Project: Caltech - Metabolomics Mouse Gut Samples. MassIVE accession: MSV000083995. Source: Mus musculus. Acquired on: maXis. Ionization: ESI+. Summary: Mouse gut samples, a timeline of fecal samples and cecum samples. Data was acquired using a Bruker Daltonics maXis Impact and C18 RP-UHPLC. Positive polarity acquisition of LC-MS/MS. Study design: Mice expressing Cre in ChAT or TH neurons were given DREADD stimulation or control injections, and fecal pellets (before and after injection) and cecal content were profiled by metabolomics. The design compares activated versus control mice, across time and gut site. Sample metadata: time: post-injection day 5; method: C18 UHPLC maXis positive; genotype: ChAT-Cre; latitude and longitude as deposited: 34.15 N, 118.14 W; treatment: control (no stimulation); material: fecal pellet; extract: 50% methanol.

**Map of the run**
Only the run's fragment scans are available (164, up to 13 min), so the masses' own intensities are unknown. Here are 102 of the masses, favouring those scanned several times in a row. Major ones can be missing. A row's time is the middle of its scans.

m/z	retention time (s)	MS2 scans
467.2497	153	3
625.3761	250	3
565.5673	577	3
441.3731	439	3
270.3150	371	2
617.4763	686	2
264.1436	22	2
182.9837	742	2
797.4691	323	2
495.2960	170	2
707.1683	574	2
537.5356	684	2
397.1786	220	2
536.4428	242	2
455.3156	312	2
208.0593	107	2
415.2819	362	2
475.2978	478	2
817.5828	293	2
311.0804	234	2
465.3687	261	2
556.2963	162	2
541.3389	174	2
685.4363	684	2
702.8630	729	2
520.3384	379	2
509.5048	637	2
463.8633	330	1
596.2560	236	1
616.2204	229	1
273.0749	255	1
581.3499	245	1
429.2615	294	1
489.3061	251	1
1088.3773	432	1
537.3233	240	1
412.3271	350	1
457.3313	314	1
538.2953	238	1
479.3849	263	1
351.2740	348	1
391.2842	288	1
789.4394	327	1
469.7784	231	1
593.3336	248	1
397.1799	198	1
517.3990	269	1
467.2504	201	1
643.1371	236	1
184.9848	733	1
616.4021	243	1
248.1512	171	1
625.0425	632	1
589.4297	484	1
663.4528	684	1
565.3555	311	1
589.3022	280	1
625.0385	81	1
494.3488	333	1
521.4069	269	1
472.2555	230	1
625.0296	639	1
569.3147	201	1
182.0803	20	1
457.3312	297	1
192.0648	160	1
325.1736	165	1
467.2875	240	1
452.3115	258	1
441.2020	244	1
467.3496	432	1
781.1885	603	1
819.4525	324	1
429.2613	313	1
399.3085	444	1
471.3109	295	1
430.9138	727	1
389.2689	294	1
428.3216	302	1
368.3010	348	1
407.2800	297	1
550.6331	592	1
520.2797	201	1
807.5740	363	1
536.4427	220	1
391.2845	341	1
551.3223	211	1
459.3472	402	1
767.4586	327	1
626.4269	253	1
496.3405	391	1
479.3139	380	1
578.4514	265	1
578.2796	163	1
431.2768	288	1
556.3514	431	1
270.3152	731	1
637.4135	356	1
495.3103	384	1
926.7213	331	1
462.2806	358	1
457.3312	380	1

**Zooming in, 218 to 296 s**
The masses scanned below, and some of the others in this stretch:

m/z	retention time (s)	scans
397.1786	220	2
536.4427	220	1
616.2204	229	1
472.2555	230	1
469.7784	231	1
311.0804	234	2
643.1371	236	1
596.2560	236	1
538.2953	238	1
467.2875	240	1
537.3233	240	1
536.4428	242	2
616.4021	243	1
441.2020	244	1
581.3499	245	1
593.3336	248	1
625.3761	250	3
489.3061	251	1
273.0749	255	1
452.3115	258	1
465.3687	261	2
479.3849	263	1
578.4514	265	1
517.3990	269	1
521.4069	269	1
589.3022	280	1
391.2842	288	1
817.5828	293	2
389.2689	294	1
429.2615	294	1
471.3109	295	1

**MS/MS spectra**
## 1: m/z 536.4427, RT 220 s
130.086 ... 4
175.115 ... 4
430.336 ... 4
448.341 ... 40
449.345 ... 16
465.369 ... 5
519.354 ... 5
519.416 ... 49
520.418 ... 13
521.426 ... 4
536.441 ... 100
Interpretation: C31H58N3O4+; most likely C31H57N3O4 as [M+H]+. No structure assigned.

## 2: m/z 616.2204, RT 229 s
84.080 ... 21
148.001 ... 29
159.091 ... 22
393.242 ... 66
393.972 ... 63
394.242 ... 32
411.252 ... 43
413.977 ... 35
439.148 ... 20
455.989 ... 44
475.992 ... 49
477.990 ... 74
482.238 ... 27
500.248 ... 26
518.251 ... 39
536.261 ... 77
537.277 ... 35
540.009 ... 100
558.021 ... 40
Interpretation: The ion is C26H43NNaO10S2+. This scan alone may not settle the call. Some main peaks are unassigned, so the spectrum may be mixed.

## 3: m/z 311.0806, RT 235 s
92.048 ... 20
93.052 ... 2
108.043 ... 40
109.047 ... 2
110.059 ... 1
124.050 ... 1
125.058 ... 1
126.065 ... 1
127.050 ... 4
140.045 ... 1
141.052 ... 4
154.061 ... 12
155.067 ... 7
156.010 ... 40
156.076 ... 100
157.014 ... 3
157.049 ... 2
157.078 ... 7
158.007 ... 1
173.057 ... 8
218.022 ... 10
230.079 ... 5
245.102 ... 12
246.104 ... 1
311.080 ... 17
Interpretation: [M+H]+ of C12H14N4O4S, probably Sulfadimethoxine, COc1cc(NS(=O)(=O)c2ccc(N)cc2)nc(OC)n1. (p = 0.79). Likely class: Benzene and substituted derivatives.
Ranked candidates for C12H14N4O4S [M+H]+:
0.79 Sulfadimethoxine, COc1cc(NS(=O)(=O)c2ccc(N)cc2)nc(OC)n1
0.09 sulphamoprine, COc1cc(OC)nc(NS(=O)(=O)c2ccc(N)cc2)n1
0.05 Sulfadoxine, COc1ncnc(NS(=O)(=O)c2ccc(N)cc2)c1OC
0.07 not listed
Annotated peaks:
92.048 = C6H6N+ (piece *c1ccc(N)cc1)
108.043 = C6H6NO+
127.050 = C5H7N2O2+
154.061 = C6H8N3O2+ (piece *Nc1cc(OC)nc(OC)n1)
156.010 = C6H6NO2S+ (piece *S(=O)(=O)c1ccc(N)cc1)
156.076 = C6H10N3O2+ (piece *Nc1cc(OC)nc(OC)n1)
218.022 = C6H8N3O4S+ (piece *S(=O)(=O)Nc1cc(OC)nc(OC)n1)
245.102 = C12H13N4O2+ (H2O2S lost)
311.080 = C12H15N4O4S+ precursor

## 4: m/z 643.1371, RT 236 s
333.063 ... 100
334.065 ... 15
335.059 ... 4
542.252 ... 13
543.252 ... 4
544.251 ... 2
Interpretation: Comes out with scan 3, and the two masses fit one molecule, C12H14N4O4S, as [M+H]+ there and [2M+Na]+ here. So this ion is probably C24H28N8NaO8S2+.

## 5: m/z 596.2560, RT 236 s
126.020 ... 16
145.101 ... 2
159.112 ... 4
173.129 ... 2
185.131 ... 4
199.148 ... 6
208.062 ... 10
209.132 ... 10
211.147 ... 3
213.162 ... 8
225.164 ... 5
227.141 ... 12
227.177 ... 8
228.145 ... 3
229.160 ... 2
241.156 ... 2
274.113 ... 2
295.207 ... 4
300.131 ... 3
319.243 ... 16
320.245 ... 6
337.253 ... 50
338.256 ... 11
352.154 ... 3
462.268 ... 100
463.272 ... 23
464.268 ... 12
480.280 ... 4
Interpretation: [M+H]+ of C26H45NO10S2; a weak lead is 3-Sulfocholyltaurine, CC(CCC(=O)NCCS(=O)(=O)O)C1CCC2C3C(O)CC4CC(OS(=O)(=O)O)CCC4(C)C3CC(O)C12C or something close to it. (p = 0.52). Likely class: Steroids and steroid derivatives.
Ranked candidates for C26H45NO10S2 [M+H]+:
0.40 3-Sulfocholyltaurine, CC(CCC(=O)NCCS(=O)(=O)O)C1CCC2C3C(O)CC4CC(OS(=O)(=O)O)CCC4(C)C3CC(O)C12C
0.13 CC(CCC(=O)NCCS(=O)(=O)O)C1CCC2C3C(OS(=O)(=O)O)CC4CC(O)CCC4(C)C3CC(O)C12C
0.06 CC(CCC(=O)NCCS(=O)(=O)O)C1CCC2C3C(OS(=O)(=O)O)C(O)C4CC(O)CCC4(C)C3CCC12C
0.41 not listed
Annotated peaks:
126.020 = C2H8NO3S+
199.148 = C15H19+
208.062 = C7H14NO4S+
209.132 = C16H17+
213.162 = C16H21+
227.141 = C16H19O+
295.207 = C18H31OS+
319.243 = C21H35S+
337.253 = C21H37OS+
480.280 = C23H46NO5S2+

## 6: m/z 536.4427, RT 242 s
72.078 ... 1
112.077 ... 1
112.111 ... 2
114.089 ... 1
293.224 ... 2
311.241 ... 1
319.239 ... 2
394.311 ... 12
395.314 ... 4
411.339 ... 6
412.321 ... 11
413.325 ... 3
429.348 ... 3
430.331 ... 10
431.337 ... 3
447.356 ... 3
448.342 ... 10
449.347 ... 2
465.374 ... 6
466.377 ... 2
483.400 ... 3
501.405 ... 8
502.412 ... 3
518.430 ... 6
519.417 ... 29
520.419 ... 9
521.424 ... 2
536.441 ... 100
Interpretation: C31H58N3O4+; most likely C31H57N3O4 as [M+H]+. No structure assigned.

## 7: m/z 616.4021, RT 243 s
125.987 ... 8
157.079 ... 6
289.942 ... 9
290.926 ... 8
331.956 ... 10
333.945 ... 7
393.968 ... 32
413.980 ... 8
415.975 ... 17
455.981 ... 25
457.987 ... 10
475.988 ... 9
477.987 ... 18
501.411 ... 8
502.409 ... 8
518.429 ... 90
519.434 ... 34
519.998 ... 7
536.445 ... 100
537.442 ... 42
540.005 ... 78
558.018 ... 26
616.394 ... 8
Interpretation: C31H58N3O7S+; most likely C31H57N3O7S as [M+H]+. No structure assigned. Some main peaks are unassigned, so the spectrum may be mixed.

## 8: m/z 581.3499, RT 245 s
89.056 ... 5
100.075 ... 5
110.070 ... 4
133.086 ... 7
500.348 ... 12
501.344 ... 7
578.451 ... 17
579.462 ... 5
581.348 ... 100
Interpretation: By mass alone: 133.086 C6H13O3+, 110.070 C5H8N3+, 100.075 C5H10NO+. No confident formula. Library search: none.

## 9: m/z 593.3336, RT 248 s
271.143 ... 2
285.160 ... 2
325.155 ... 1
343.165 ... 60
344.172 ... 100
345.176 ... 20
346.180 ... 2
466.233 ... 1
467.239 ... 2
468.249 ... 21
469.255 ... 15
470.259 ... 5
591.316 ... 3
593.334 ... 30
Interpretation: C33H45N4O6+; most likely C33H44N4O6 as [M+H]+. No structure assigned. (p = 0.74). Likely class: Tetrapyrroles and derivatives.
Ranked candidates for C33H44N4O6 [M+H]+:
0.16 CCC1=C(C)C(Cc2[nH]c(C=C3N=C(CC4NC(=O)C(C)C4CC)C(C)=C3CCC(=O)O)c(CCC(=O)O)c2C)NC1=O (in silico)
0.84 not listed
Annotated peaks:
343.165 = C19H23N2O4+
344.172 = C19H24N2O4+•
469.255 = C28H37O6+
593.334 = C33H45N4O6+ precursor

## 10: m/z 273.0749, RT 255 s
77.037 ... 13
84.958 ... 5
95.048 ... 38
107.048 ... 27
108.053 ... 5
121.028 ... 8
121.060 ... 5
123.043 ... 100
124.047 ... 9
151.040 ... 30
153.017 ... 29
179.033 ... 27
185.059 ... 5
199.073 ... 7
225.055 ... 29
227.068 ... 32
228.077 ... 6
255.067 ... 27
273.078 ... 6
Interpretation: Tentatively BIDD:ER0071, O=C1c2c(O)cc(O)cc2OCC1c1ccc(O)cc1 (C15H12O5, [M+H]+). (p = 0.52). Likely class: Isoflavonoids.
Ranked candidates for C15H12O5 [M+H]+:
0.52 BIDD:ER0071, O=C1c2c(O)cc(O)cc2OCC1c1ccc(O)cc1
0.18 6-Hydroxydihydrodaidzein, O=C1c2cc(O)c(O)cc2OCC1c1ccc(O)cc1
0.05 8-Hydroxydihydrodaidzein, O=C1c2ccc(O)c(O)c2OCC1c1ccc(O)cc1
0.04 7,8-dihydroxy-3-(4-hydroxyphenyl)-3,4-dihydrochromen-2-one, O=C1Oc2c(ccc(O)c2O)CC1c1ccc(O)cc1
0.21 not listed
Annotated peaks:
95.048 = C6H7O+
107.048 = C7H7O+
121.028 = C7H5O2+
123.043 = C7H7O2+
153.017 = C7H5O4+
179.033 = C9H7O4+ (C6H6O lost)
185.059 = C12H9O2+ (C3H4O3 lost)

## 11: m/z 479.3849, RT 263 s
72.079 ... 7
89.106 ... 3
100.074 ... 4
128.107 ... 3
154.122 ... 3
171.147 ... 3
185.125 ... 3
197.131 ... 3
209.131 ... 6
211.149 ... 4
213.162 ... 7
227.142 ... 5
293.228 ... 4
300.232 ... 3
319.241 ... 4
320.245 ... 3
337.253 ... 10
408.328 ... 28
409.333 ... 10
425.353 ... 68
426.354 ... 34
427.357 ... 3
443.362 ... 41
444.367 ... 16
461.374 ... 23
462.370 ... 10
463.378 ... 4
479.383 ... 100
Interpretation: The ion is C28H51N2O4+.

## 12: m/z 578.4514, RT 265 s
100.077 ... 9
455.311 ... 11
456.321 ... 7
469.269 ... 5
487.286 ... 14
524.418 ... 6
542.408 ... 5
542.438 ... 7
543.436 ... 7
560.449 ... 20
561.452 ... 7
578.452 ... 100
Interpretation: Best ion formula, uncertain: C33H60N3O5+.

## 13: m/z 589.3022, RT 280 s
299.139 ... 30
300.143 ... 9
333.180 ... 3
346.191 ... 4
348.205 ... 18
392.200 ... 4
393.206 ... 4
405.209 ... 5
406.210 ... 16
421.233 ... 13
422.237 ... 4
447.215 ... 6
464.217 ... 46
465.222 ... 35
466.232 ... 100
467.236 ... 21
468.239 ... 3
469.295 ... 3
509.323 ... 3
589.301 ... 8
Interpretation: C33H41N4O6+; most likely C33H40N4O6 as [M+H]+. No structure assigned. (p = 0.85). Likely class: Tetrapyrroles and derivatives.
Ranked candidates for C33H40N4O6 [M+H]+:
0.13 CC=C1C(=CC2=NC(=Cc3[nH]c(CC4NC(=O)C(CC)=C4C)c(C)c3CCC(=O)O)C(CCC(=O)O)=C2C)NC(=O)C1C (in silico)
0.87 not listed
Annotated peaks:
299.139 = C20H17N3+•
348.205 = C22H26N3O+
392.200 = C28H26NO+
406.210 = C24H28N3O3+
421.233 = C25H31N3O3+•
447.215 = C28H31O5+
465.222 = C26H31N3O5+•
589.301 = C33H41N4O6+ precursor

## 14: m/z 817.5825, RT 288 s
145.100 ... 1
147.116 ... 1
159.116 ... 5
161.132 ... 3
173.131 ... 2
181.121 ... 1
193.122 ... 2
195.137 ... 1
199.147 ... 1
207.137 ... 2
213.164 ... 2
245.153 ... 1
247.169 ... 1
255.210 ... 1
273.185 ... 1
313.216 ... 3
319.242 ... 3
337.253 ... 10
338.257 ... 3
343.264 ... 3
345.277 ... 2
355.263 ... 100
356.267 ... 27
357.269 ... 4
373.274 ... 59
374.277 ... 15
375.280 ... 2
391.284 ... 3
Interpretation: The ion is C48H81O10+. This scan alone may not settle the call.

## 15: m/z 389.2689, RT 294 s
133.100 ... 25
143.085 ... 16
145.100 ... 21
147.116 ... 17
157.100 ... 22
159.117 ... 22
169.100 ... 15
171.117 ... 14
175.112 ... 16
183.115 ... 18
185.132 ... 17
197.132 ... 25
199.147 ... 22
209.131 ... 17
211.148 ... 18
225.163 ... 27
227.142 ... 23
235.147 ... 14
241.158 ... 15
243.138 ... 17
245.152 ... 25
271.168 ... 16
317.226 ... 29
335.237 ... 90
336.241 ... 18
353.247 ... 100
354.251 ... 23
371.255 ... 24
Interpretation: [M+H-H2O]+ of C24H38O5, probably 7-Ketodeoxycholic acid, CC(CCC(=O)O)C1CCC2C3C(=O)CC4CC(O)CCC4(C)C3CC(O)C12C. (p = 0.74). Likely class: Steroids and steroid derivatives.
Ranked candidates:
0.74 7-Ketodeoxycholic acid, CC(CCC(=O)O)C1CCC2C3C(=O)CC4CC(O)CCC4(C)C3CC(O)C12C as [M+H-H2O]+
0.04 9(11),(5beta)-Cholenic acid-3alpha-ol-12-one, CC(CCC(=O)O)C1CCC2C3CCC4CC(O)CCC4(C)C3=CC(=O)C12C as [M+H]+
0.22 not listed
Annotated peaks:
133.100 = C10H13+
143.085 = C11H11+
145.100 = C11H13+
147.116 = C11H15+
157.100 = C12H13+
159.117 = C12H15+
169.100 = C13H13+
183.115 = C14H15+
185.132 = C14H17+
197.132 = C15H17+
199.147 = C15H19+
209.131 = C16H17+
211.148 = C16H19+
225.163 = C17H21+
227.142 = C16H19O+
241.158 = C17H21O+
243.138 = C16H19O2+
245.152 = C16H21O2+
271.168 = C18H23O2+
335.237 = C24H31O+ (3 H2O lost)
353.247 = C24H33O2+ (2 H2O lost)
371.255 = C24H35O3+ (H2O lost)

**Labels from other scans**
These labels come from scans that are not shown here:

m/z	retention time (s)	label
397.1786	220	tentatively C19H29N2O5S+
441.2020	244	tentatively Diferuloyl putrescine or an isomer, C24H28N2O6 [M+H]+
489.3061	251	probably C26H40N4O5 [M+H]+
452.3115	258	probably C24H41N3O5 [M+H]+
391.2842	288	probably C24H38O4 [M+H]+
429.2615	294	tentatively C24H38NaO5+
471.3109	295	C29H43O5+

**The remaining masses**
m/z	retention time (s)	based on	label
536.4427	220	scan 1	probably C31H57N3O4 [M+H]+
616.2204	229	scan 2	probably C26H43NNaO10S2+ (the spectrum may be mixed)
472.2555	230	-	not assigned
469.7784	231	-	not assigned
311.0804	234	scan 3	likely Sulfadimethoxine, C12H14N4O4S [M+H]+, often an added standard
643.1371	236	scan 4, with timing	probably [2M+Na]+ of the molecule that gives 311.0804 (likely Sulfadimethoxine), often an added standard
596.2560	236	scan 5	tentatively 3-Sulfocholyltaurine or an isomer, C26H45NO10S2 [M+H]+
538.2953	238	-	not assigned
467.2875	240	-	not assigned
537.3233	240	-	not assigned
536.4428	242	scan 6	probably C31H57N3O4 [M+H]+
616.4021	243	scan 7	probably C31H57N3O7S [M+H]+ (the spectrum may be mixed)
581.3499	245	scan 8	not assigned
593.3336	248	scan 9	probably C33H44N4O6 [M+H]+
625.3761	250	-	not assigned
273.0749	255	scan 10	tentatively BIDD:ER0071, C15H12O5 [M+H]+
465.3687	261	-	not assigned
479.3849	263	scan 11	probably C28H51N2O4+
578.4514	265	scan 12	tentatively C33H60N3O5+
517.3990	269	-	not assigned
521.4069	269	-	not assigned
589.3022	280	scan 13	probably C33H40N4O6 [M+H]+
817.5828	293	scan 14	probably C48H81O10+
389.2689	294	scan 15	likely 7-Ketodeoxycholic acid, C24H38O5 [M+H-H2O]+

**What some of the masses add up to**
- At 234 s, 2 masses probably come from one molecule, likely Sulfadimethoxine (C12H14N4O4S), often an added standard: 311.0804 [M+H]+ and 643.1371 [2M+Na]+.